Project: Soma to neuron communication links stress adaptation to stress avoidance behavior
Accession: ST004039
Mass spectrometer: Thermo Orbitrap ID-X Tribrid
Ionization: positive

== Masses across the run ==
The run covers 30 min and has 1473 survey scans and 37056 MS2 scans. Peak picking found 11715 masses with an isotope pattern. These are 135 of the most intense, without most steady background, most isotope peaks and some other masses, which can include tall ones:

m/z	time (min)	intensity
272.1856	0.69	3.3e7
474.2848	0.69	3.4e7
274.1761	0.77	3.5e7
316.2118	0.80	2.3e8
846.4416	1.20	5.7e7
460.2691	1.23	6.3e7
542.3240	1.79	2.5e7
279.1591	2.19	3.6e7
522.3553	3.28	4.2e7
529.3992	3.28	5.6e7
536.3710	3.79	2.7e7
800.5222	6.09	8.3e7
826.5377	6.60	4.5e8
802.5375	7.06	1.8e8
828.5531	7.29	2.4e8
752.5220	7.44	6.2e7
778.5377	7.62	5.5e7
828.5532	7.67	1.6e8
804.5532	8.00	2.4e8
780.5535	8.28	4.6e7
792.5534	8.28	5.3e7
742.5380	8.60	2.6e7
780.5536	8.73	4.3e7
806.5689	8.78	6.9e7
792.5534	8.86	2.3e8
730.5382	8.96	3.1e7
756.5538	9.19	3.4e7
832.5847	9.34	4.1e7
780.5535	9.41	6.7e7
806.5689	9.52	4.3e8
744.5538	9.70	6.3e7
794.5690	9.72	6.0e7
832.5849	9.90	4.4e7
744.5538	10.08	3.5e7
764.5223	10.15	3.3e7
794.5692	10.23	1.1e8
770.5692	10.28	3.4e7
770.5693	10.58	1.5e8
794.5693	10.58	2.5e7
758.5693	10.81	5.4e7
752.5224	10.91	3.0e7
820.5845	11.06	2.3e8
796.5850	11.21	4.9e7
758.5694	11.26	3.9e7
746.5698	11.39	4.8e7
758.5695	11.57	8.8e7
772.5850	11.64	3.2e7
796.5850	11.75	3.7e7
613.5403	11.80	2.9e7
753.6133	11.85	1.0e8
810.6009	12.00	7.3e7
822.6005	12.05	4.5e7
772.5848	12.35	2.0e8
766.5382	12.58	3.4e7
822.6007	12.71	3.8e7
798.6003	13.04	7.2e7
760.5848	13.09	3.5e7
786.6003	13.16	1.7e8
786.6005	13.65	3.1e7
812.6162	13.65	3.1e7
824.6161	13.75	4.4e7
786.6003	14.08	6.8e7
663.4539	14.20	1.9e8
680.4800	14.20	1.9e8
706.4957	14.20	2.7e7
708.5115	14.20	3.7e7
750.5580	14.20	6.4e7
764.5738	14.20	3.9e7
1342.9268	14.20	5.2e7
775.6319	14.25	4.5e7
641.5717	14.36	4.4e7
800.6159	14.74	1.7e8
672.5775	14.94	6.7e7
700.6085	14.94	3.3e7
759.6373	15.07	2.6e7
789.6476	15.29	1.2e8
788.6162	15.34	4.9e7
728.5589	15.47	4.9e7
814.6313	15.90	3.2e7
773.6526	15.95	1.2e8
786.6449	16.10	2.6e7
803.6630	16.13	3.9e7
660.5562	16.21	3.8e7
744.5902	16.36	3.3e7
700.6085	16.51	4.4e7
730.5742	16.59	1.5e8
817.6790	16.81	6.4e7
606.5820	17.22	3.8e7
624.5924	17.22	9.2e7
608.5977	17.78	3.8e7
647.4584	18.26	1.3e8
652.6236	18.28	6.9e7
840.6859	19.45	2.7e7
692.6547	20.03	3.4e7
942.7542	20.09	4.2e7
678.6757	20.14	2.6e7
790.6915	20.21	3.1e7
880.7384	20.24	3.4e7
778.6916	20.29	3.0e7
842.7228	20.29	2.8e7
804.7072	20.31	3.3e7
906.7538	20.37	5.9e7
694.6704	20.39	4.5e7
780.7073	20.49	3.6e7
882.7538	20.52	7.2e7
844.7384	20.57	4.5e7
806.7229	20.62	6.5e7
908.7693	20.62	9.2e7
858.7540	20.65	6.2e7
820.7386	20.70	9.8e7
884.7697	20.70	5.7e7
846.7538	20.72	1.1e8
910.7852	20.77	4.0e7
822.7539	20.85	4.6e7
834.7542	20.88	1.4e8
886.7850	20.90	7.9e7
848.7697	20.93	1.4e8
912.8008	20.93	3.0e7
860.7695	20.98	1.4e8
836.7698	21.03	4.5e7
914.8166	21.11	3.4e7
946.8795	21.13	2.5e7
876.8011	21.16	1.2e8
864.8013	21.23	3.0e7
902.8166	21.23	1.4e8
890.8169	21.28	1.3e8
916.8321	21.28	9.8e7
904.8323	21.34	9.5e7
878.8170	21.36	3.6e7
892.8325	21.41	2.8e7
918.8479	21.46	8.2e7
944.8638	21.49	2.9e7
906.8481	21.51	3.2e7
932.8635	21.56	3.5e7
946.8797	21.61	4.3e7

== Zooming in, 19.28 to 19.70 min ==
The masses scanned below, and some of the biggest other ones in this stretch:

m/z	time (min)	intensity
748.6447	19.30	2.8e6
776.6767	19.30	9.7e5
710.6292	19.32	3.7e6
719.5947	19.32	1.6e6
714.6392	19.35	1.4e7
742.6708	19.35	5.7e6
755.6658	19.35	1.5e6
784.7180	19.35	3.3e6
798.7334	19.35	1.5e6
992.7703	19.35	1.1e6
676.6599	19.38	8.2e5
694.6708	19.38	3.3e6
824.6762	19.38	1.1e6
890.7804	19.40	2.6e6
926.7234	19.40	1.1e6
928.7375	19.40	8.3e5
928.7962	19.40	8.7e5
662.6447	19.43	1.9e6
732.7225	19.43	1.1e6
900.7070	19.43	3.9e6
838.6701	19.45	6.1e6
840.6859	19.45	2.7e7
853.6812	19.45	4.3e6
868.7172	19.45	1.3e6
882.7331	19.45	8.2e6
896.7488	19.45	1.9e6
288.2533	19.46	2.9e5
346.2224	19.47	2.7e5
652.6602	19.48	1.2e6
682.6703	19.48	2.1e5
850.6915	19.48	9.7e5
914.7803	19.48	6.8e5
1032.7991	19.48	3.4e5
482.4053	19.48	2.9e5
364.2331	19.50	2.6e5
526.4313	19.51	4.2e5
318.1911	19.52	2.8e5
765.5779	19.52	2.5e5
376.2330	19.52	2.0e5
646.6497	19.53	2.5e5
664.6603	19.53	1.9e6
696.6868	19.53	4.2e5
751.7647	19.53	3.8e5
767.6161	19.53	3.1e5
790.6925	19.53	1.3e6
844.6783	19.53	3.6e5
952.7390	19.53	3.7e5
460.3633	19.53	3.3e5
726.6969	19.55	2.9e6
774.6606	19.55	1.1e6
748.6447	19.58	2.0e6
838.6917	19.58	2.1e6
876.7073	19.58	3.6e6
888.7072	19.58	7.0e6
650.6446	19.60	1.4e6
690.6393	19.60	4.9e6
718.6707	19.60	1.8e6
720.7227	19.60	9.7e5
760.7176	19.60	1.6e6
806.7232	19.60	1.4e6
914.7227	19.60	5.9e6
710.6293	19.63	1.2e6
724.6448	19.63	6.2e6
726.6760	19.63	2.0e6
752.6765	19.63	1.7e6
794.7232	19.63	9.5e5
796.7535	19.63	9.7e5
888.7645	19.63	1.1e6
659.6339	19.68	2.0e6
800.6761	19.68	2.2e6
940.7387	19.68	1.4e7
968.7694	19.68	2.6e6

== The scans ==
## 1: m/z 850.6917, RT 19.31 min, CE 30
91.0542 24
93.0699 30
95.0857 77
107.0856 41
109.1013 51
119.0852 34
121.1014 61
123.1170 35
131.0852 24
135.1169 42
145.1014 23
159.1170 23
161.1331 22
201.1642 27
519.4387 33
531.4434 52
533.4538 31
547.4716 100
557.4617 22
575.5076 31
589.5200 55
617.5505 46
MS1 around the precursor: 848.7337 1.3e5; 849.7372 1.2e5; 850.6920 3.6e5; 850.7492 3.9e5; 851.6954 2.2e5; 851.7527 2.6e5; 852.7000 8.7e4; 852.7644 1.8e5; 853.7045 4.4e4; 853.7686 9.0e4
The ion is C54H92NO6+. (p = 0.97). Likely class: Glycerolipids.
Peak assignments:
m/z 91.0542 C7H7+
m/z 93.0699 C7H9+
m/z 95.0857 C7H11+
m/z 107.0856 C8H11+
m/z 109.1013 C8H13+
m/z 119.0852 C9H11+
m/z 121.1014 C9H13+
m/z 123.1170 C9H15+
m/z 131.0852 C10H11+
m/z 135.1169 C10H15+
m/z 145.1014 C11H13+
m/z 159.1170 C12H15+
m/z 161.1331 C12H17+
m/z 201.1642 C15H21+
m/z 519.4387 C33H59O4+
m/z 531.4434 C37H57NO+•
m/z 547.4716 C35H63O4+
m/z 589.5200 C41H67NO+•
m/z 617.5505 C40H73O4+

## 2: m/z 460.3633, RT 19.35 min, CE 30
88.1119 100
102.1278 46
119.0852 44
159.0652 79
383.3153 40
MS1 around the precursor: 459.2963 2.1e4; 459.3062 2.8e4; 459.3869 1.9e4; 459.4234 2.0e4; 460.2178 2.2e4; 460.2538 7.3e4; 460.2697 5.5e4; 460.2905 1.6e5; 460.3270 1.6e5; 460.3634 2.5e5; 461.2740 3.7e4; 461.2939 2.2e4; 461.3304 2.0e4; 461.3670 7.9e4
The ion is C25H50NO6+. (p = 0.96).
Peak assignments:
m/z 119.0852 C9H11+
m/z 159.0652 C7H11O4+
m/z 383.3153 C23H43O4+ (C2H7NO2 lost)

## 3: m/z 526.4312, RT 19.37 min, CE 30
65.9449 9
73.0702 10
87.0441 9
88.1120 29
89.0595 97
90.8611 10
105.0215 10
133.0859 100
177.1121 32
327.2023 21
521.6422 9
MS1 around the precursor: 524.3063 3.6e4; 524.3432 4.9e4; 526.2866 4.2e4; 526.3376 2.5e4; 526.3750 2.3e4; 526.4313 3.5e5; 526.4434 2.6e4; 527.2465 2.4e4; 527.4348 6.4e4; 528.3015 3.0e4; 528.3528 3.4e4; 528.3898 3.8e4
The ion is C27H60NO8+. (p = 0.99). Likely class: Organooxygen compounds.
Peak assignments:
m/z 87.0441 C4H7O2+

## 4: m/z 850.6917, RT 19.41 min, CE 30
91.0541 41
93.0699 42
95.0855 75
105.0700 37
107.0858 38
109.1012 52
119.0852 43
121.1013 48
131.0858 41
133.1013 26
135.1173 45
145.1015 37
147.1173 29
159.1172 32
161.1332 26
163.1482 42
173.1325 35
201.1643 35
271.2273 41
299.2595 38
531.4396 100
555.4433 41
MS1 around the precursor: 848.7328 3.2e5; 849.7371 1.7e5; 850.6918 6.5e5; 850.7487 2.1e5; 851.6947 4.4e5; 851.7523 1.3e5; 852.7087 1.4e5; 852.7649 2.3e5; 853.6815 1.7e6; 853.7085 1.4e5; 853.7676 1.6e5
The ion is C54H92NO6+. (p = 0.99). Likely class: Glycerolipids.
Peak assignments:
m/z 91.0541 C7H7+
m/z 93.0699 C7H9+
m/z 95.0855 C7H11+
m/z 105.0700 C8H9+
m/z 107.0858 C8H11+
m/z 109.1012 C8H13+
m/z 119.0852 C9H11+
m/z 121.1013 C9H13+
m/z 131.0858 C10H11+
m/z 133.1013 C10H13+
m/z 135.1173 C10H15+
m/z 145.1015 C11H13+
m/z 147.1173 C11H15+
m/z 159.1172 C12H15+
m/z 163.1482 C12H19+
m/z 173.1325 C13H17+
m/z 201.1643 C15H21+
m/z 271.2273 C16H31O3+
m/z 299.2595 C21H33N+•
m/z 531.4396 C34H59O4+

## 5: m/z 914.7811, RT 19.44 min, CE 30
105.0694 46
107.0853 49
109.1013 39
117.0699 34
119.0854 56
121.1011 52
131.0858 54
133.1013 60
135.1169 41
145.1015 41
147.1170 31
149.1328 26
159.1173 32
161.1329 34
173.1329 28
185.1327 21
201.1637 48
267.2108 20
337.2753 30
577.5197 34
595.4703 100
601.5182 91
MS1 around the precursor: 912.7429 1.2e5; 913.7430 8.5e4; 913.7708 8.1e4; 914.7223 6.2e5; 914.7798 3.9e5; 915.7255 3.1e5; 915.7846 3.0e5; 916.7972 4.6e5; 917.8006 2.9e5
The ion is C57H104NO7+. (p = 0.91) Likely class: Glycerolipids. The spectrum may be mixed.
Peak assignments:
m/z 105.0694 C8H9+
m/z 107.0853 C8H11+
m/z 109.1013 C8H13+
m/z 117.0699 C9H9+
m/z 119.0854 C9H11+
m/z 121.1011 C9H13+
m/z 131.0858 C10H11+
m/z 133.1013 C10H13+
m/z 135.1169 C10H15+
m/z 145.1015 C11H13+
m/z 147.1170 C11H15+
m/z 149.1328 C11H17+
m/z 159.1173 C12H15+
m/z 161.1329 C12H17+
m/z 173.1329 C13H17+
m/z 185.1327 C14H17+
m/z 201.1637 C15H21+
m/z 267.2108 C20H27+
m/z 337.2753 C24H35N+•
m/z 577.5197 C37H69O4+
m/z 601.5182 C39H69O4+

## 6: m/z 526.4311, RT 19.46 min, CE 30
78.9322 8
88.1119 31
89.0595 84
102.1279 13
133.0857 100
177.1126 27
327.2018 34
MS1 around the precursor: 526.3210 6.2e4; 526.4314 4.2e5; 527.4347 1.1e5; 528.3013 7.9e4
The ion is C27H60NO8+. (p = 0.99) Likely class: Organooxygen compounds.

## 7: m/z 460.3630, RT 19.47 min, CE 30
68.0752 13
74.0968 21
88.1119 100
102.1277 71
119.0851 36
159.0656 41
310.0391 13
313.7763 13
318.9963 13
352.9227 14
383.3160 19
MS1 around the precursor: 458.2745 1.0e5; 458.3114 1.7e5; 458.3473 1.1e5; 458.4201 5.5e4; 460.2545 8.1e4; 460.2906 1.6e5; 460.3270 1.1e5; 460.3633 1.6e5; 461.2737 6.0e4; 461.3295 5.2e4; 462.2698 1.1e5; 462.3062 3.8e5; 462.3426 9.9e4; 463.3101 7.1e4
The ion is C25H50NO6+. (p = 0.96).
Peak assignments:
m/z 119.0851 C9H11+
m/z 159.0656 C7H11O4+
m/z 383.3160 C23H43O4+ (C2H7NO2 lost)

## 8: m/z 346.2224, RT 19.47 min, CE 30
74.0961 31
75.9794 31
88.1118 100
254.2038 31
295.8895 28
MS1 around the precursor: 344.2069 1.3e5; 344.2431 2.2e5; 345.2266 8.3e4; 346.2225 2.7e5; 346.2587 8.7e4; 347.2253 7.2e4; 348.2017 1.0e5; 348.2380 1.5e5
Tentative composition C17H32NO6+. A better scan would help confirm this. (p = 0.88).
Structure candidates for C17H28O6 [M+NH4]+, most likely first:
CCCCCCCCCCC(C(=O)O)C1(C(=O)O)CCC(=O)O1 (0.21)
not listed (0.79)
Peak assignments:
m/z 74.0961 C4H12N+
m/z 88.1118 C5H14N+

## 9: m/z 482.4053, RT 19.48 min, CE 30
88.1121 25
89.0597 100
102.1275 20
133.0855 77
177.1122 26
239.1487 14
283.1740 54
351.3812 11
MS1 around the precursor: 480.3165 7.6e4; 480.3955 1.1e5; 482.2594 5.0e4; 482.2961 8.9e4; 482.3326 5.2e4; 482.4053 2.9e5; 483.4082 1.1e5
The ion is C25H56NO7+. (p = 0.98). Likely class: Organooxygen compounds.
Peak assignments:
m/z 239.1487 C10H23O6+
m/z 283.1740 C12H27O7+

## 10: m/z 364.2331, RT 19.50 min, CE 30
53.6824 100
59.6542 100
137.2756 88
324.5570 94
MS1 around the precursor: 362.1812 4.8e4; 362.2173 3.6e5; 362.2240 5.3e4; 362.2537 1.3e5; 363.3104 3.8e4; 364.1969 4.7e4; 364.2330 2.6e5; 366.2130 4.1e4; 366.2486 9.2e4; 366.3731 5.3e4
Tentative composition C17H34NO7+. This ion alone may not settle the call. Much of the strong signal is not assigned to this ion.

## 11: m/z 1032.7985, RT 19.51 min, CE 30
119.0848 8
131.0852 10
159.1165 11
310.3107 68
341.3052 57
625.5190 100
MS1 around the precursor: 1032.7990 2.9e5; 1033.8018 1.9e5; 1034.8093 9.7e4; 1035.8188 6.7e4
Ion C61H111NO9P+, likely [M+H]+ of C61H110NO9P; structure open. (p = 0.95). Likely class: Glycerophospholipids.
Structure candidates for C61H110NO9P [M+H]+, most likely first:
CCC=CCC=CCC=CCC=CCC=CCCCC(=O)OC(COC(=O)CCCCCCCCCCCCCCCCC)COP(=O)(O)OCCNC(=O)CCCCCCCCCCCCCCCCC (0.27)
CCC=CCC=CCC=CCC=CCC=CCCCC(=O)OCC(COP(=O)(O)OCCNC(=O)CCCCCCCCCCCCCCCCC)OC(=O)CCCCCCCCCCCCCCCCC (0.23)
not listed (0.50)
Peak assignments:
m/z 119.0848 C9H11+
m/z 131.0852 C10H11+
m/z 159.1165 C12H15+
m/z 310.3107 C20H40NO+
m/z 341.3052 C21H41O3+
m/z 625.5190 C41H69O4+

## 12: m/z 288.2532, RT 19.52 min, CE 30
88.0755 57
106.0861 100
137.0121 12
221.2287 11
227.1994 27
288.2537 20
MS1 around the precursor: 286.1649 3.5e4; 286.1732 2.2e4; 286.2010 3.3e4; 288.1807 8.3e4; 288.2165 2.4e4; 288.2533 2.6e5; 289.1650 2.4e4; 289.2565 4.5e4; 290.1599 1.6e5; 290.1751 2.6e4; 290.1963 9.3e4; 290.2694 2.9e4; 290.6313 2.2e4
Lauryl diethanolamide, CCCCCCCCCCCC(=O)N(CCO)CCO or a close isomer (C16H33NO3, [M+H]+). (p = 0.98). Likely class: Fatty Acyls.
Structure candidates for C16H33NO3 [M+H]+, most likely first:
Lauryl diethanolamide, CCCCCCCCCCCC(=O)N(CCO)CCO (0.16)
not listed (0.84)
Peak assignments:
m/z 88.0755 C4H10NO+
m/z 106.0861 C4H12NO2+
m/z 227.1994 C14H27O2+ (C2H7NO lost)
m/z 288.2537 C16H34NO3+ (precursor)

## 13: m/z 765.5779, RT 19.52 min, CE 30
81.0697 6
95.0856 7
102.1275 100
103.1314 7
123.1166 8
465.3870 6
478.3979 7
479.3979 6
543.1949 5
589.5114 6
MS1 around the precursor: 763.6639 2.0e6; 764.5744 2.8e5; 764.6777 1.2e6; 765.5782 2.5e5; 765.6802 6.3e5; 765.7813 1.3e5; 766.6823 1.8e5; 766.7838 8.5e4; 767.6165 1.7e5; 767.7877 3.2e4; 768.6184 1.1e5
Low-mass fragments fit 123.1166 C9H15+, 102.1275 C6H16N+, 95.0856 C7H11+, 81.0697 C6H9+. Formula: undetermined. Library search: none. The spectrum may be mixed.

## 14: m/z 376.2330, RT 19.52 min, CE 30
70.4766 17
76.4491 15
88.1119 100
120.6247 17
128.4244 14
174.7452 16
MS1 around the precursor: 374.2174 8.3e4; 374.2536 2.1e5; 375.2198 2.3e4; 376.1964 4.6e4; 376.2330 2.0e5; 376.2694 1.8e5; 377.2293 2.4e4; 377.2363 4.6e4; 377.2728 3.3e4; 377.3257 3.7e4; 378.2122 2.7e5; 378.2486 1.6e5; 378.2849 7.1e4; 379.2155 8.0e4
Tentative composition C18H34NO7+. A better scan would help confirm this. (p = 0.84) The spectrum may be mixed.
Peak assignments:
m/z 88.1119 C5H14N+

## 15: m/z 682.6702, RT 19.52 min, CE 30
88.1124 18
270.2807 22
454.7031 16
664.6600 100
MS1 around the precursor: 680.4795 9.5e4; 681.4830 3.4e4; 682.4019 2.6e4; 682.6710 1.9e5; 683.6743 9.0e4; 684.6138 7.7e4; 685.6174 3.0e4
Probably Cer 43:0;O3, C43H87NO4, as [M+H]+. (p = 0.72).
Peak assignments:
m/z 88.1124 C5H14N+
m/z 664.6600 C43H86NO3+ (H2O lost)

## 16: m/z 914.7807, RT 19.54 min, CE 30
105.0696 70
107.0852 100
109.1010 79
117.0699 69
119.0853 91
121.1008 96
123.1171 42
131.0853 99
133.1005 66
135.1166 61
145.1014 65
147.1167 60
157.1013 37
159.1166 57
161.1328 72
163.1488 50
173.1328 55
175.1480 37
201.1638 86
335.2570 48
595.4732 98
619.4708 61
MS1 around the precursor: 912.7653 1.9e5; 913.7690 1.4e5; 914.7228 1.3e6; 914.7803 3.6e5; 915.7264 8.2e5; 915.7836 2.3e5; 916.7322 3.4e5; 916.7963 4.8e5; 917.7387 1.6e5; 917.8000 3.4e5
Tentative composition C57H104NO7+. The spectrum may be mixed.
Peak assignments:
m/z 105.0696 C8H9+
m/z 107.0852 C8H11+
m/z 109.1010 C8H13+
m/z 117.0699 C9H9+
m/z 119.0853 C9H11+
m/z 121.1008 C9H13+
m/z 123.1171 C9H15+
m/z 131.0853 C10H11+
m/z 133.1005 C10H13+
m/z 135.1166 C10H15+
m/z 145.1014 C11H13+
m/z 147.1167 C11H15+
m/z 157.1013 C12H13+
m/z 159.1166 C12H15+
m/z 161.1328 C12H17+
m/z 163.1488 C12H19+
m/z 173.1328 C13H17+
m/z 175.1480 C13H19+
m/z 201.1638 C15H21+
m/z 335.2570 C21H35O3+

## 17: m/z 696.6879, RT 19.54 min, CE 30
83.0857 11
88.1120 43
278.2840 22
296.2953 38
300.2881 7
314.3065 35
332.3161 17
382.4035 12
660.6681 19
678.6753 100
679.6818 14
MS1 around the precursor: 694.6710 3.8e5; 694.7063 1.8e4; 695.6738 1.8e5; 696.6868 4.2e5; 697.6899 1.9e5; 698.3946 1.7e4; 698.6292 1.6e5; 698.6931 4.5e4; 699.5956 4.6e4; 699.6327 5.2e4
Tentatively the lipid Cer 44:0;O3 (C44H89NO4, [M+H]+). (p = 0.66).
Peak assignments:
m/z 83.0857 C6H11+
m/z 88.1120 C5H14N+
m/z 278.2840 C19H36N+
m/z 296.2953 C19H38NO+
m/z 332.3161 C19H42NO3+
m/z 382.4035 C25H52NO+
m/z 678.6753 C44H88NO3+ (H2O lost)

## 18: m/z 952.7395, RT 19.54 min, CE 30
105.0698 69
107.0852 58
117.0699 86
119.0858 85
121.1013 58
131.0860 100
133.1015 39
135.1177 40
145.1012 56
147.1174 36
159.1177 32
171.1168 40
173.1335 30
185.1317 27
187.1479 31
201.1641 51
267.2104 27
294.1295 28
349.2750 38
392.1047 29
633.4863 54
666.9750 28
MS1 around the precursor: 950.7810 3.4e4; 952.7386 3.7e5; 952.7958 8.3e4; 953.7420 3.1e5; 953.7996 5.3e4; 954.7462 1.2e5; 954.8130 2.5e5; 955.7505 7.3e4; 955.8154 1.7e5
The ion is C62H98NO6+. (p = 0.91). Likely class: Glycerolipids.
Peak assignments:
m/z 105.0698 C8H9+
m/z 107.0852 C8H11+
m/z 117.0699 C9H9+
m/z 119.0858 C9H11+
m/z 121.1013 C9H13+
m/z 131.0860 C10H11+
m/z 133.1015 C10H13+
m/z 145.1012 C11H13+
m/z 147.1174 C11H15+
m/z 171.1168 C13H15+
m/z 185.1317 C14H17+
m/z 187.1479 C14H19+
m/z 201.1641 C15H21+
m/z 267.2104 C20H27+
m/z 349.2750 C25H35N+•
m/z 633.4863 C42H65O4+

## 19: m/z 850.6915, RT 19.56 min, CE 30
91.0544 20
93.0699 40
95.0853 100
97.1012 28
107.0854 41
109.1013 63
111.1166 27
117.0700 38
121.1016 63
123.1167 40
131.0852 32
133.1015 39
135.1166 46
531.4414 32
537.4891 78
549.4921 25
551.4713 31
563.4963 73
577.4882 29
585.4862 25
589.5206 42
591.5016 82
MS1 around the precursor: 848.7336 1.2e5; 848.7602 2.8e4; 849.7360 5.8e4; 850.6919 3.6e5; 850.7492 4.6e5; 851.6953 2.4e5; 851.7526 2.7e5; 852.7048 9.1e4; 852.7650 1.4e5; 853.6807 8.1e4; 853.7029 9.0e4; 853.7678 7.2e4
Tentative composition C54H92NO6+. (p = 0.74) Likely class: Glycerolipids. The spectrum may be mixed.
Peak assignments:
m/z 91.0544 C7H7+
m/z 93.0699 C7H9+
m/z 95.0853 C7H11+
m/z 97.1012 C7H13+
m/z 107.0854 C8H11+
m/z 109.1013 C8H13+
m/z 111.1166 C8H15+
m/z 117.0700 C9H9+
m/z 121.1016 C9H13+
m/z 123.1167 C9H15+
m/z 131.0852 C10H11+
m/z 133.1015 C10H13+
m/z 135.1166 C10H15+
m/z 531.4414 C34H59O4+
m/z 537.4891 C37H63NO+•
m/z 585.4862 C38H65O4+
m/z 589.5206 C41H67NO+•
m/z 591.5016 C40H65NO2+•

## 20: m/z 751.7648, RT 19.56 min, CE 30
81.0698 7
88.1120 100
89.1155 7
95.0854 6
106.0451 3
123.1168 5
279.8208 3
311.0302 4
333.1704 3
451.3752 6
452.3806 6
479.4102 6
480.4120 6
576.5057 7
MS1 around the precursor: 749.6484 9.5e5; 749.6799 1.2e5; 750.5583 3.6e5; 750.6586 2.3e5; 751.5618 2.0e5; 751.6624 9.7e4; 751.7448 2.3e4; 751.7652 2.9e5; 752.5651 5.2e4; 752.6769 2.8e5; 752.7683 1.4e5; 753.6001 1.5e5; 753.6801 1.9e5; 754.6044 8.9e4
Low-mass fragments fit 95.0854 C7H11+, 88.1120 C5H14N+, 81.0698 C6H9+. Tentative formulas, best first: C48H99N2O3+ 0.41. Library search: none. The spectrum may be mixed.

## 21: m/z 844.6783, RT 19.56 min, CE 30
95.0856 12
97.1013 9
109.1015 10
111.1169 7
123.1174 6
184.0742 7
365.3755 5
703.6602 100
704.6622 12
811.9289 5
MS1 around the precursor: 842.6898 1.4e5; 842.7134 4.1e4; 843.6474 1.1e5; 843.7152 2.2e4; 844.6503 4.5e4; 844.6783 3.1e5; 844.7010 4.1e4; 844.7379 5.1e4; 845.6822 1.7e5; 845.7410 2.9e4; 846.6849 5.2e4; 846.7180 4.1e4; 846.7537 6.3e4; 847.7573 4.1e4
The ion is C48H95NO8P+. (p = 1.00). Likely class: Glycerophospholipids.
Peak assignments:
m/z 95.0856 C7H11+
m/z 97.1013 C7H13+
m/z 109.1015 C8H13+
m/z 111.1169 C8H15+
m/z 123.1174 C9H15+
m/z 703.6602 C46H87O4+

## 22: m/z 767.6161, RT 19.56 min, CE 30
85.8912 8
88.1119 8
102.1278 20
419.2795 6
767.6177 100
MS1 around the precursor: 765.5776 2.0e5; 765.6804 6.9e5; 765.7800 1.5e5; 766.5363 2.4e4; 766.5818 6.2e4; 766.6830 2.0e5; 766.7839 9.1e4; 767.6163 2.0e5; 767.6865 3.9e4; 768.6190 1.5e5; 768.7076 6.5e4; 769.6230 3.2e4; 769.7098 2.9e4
The ion is C47H84NaO6+. A better scan would help confirm this.

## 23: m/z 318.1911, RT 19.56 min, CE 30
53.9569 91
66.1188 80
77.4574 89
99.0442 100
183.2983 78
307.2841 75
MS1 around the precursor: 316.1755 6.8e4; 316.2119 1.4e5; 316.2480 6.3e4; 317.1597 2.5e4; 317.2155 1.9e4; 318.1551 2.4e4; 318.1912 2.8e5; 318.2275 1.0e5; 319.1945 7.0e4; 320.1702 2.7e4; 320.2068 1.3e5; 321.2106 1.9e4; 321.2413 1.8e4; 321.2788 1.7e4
Tentative composition C15H28NO6+. A better scan would help confirm this. Much of the strong signal is not assigned to this ion.

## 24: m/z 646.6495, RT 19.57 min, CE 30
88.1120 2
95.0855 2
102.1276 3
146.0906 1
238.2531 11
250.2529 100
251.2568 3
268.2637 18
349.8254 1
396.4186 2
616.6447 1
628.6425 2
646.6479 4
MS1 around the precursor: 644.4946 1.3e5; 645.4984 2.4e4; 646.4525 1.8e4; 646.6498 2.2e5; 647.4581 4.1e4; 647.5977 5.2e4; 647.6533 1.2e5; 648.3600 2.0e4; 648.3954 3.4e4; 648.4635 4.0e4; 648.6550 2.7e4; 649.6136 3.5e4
The ion is C43H84NO2+. (p = 0.97). Likely class: Sphingolipids.
Peak assignments:
m/z 238.2531 C16H32N+
m/z 250.2529 C17H32N+
m/z 268.2637 C17H34NO+
m/z 646.6479 C43H84NO2+ (precursor)

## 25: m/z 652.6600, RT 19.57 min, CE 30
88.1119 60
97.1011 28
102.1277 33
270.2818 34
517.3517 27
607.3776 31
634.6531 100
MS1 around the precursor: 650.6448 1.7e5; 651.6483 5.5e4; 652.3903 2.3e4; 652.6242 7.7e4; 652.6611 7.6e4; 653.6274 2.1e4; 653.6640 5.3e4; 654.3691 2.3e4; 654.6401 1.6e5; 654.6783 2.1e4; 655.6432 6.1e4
The ion is C42H86NO3+. A better scan would help confirm this. The spectrum may be mixed.

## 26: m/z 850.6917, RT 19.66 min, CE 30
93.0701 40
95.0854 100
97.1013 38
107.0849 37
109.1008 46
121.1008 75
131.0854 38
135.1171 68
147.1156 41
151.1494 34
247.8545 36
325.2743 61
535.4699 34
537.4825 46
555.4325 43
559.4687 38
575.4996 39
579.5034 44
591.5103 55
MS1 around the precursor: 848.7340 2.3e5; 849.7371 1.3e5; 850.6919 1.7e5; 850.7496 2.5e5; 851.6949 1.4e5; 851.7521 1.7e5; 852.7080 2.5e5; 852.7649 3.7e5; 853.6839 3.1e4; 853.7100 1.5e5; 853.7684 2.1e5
Ion C54H92NO6+, likely [M+NH4]+ of C54H88O6; structure open. (p = 1.00). Likely class: Glycerolipids.
Peak assignments:
m/z 93.0701 C7H9+
m/z 95.0854 C7H11+
m/z 97.1013 C7H13+
m/z 107.0849 C8H11+
m/z 109.1008 C8H13+
m/z 121.1008 C9H13+
m/z 131.0854 C10H11+
m/z 135.1171 C10H15+
m/z 147.1156 C11H15+
m/z 535.4699 C34H63O4+

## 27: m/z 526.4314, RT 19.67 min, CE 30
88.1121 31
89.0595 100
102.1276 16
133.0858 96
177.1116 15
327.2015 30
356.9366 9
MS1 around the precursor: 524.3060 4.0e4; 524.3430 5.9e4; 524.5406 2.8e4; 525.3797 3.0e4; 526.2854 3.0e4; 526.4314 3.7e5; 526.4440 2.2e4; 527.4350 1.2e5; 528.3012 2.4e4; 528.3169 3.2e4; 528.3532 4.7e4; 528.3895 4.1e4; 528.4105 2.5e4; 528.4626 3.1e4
The ion is C27H60NO8+. (p = 0.99). Likely class: Organooxygen compounds.
Peak assignments:
m/z 327.2015 C14H31O8+

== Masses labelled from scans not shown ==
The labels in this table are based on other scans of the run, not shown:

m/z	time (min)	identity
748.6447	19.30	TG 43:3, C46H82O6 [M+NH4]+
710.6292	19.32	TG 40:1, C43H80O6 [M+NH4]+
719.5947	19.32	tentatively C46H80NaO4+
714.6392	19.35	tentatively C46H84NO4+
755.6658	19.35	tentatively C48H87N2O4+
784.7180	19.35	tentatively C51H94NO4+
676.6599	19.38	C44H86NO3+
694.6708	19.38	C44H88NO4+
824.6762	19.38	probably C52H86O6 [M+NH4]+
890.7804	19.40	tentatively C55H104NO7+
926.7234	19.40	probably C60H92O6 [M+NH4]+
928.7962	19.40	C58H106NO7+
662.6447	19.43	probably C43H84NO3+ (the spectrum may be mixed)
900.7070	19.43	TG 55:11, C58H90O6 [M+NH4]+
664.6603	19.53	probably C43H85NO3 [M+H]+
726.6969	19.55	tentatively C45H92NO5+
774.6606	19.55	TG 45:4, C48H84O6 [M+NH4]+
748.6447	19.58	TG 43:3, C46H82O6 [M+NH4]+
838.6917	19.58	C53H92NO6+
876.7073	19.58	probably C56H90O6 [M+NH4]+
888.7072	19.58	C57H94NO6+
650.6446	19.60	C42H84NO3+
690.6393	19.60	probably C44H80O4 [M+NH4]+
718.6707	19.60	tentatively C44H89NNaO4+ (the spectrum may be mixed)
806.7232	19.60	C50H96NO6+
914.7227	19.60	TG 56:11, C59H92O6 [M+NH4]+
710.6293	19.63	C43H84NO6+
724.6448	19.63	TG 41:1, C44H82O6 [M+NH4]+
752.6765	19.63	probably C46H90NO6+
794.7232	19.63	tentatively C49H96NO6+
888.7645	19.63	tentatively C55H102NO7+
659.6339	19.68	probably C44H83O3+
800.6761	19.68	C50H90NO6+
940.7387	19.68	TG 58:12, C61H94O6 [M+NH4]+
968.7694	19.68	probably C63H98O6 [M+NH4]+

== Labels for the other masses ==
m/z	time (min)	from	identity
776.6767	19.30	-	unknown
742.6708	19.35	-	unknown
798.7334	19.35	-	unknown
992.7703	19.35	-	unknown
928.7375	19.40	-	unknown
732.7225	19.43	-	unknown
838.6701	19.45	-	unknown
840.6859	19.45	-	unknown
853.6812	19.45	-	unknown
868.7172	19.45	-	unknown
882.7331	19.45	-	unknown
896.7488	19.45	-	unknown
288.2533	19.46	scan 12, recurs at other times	Lauryl diethanolamide or an isomer, C16H33NO3 [M+H]+, usually a lab contaminant (perhaps background, or a peak's tail)
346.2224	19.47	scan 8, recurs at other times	tentatively C17H32NO6+ (perhaps background, or a peak's tail)
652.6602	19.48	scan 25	probably C42H86NO3+ (the spectrum may be mixed)
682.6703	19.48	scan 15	likely Cer 43:0;O3, C43H87NO4 [M+H]+
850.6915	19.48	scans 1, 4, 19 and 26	probably C54H88O6 [M+NH4]+
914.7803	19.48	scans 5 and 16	C57H104NO7+ (the spectrum may be mixed)
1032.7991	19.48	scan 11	probably C61H110NO9P [M+H]+
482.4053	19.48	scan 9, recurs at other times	C25H56NO7+ (perhaps background, or a peak's tail)
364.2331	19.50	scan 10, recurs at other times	tentatively C17H34NO7+ (the spectrum may be mixed) (perhaps background, or a peak's tail)
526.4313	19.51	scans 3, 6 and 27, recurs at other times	C27H60NO8+ (perhaps background, or a peak's tail)
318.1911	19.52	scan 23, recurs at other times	tentatively C15H28NO6+ (the spectrum may be mixed) (perhaps background, or a peak's tail)
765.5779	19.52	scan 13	unknown
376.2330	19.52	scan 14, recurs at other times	tentatively C18H34NO7+ (the spectrum may be mixed) (perhaps background, or a peak's tail)
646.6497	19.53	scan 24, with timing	probably [M+H-H2O]+ of the molecule that gives 664.6603 (C43H85NO3)
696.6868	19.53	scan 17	tentatively Cer 44:0;O3, C44H89NO4 [M+H]+
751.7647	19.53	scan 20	unknown
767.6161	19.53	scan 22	probably C47H84NaO6+
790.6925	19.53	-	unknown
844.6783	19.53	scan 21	C48H95NO8P+
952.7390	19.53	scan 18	C62H98NO6+
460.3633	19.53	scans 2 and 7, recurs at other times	C25H50NO6+ (perhaps background, or a peak's tail)
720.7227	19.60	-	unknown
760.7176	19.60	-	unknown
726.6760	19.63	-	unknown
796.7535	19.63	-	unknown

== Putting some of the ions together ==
- At 19.53 min, 2 masses probably come from one molecule, C43H85NO3: 664.6603 [M+H]+ and 646.6497 [M+H-H2O]+.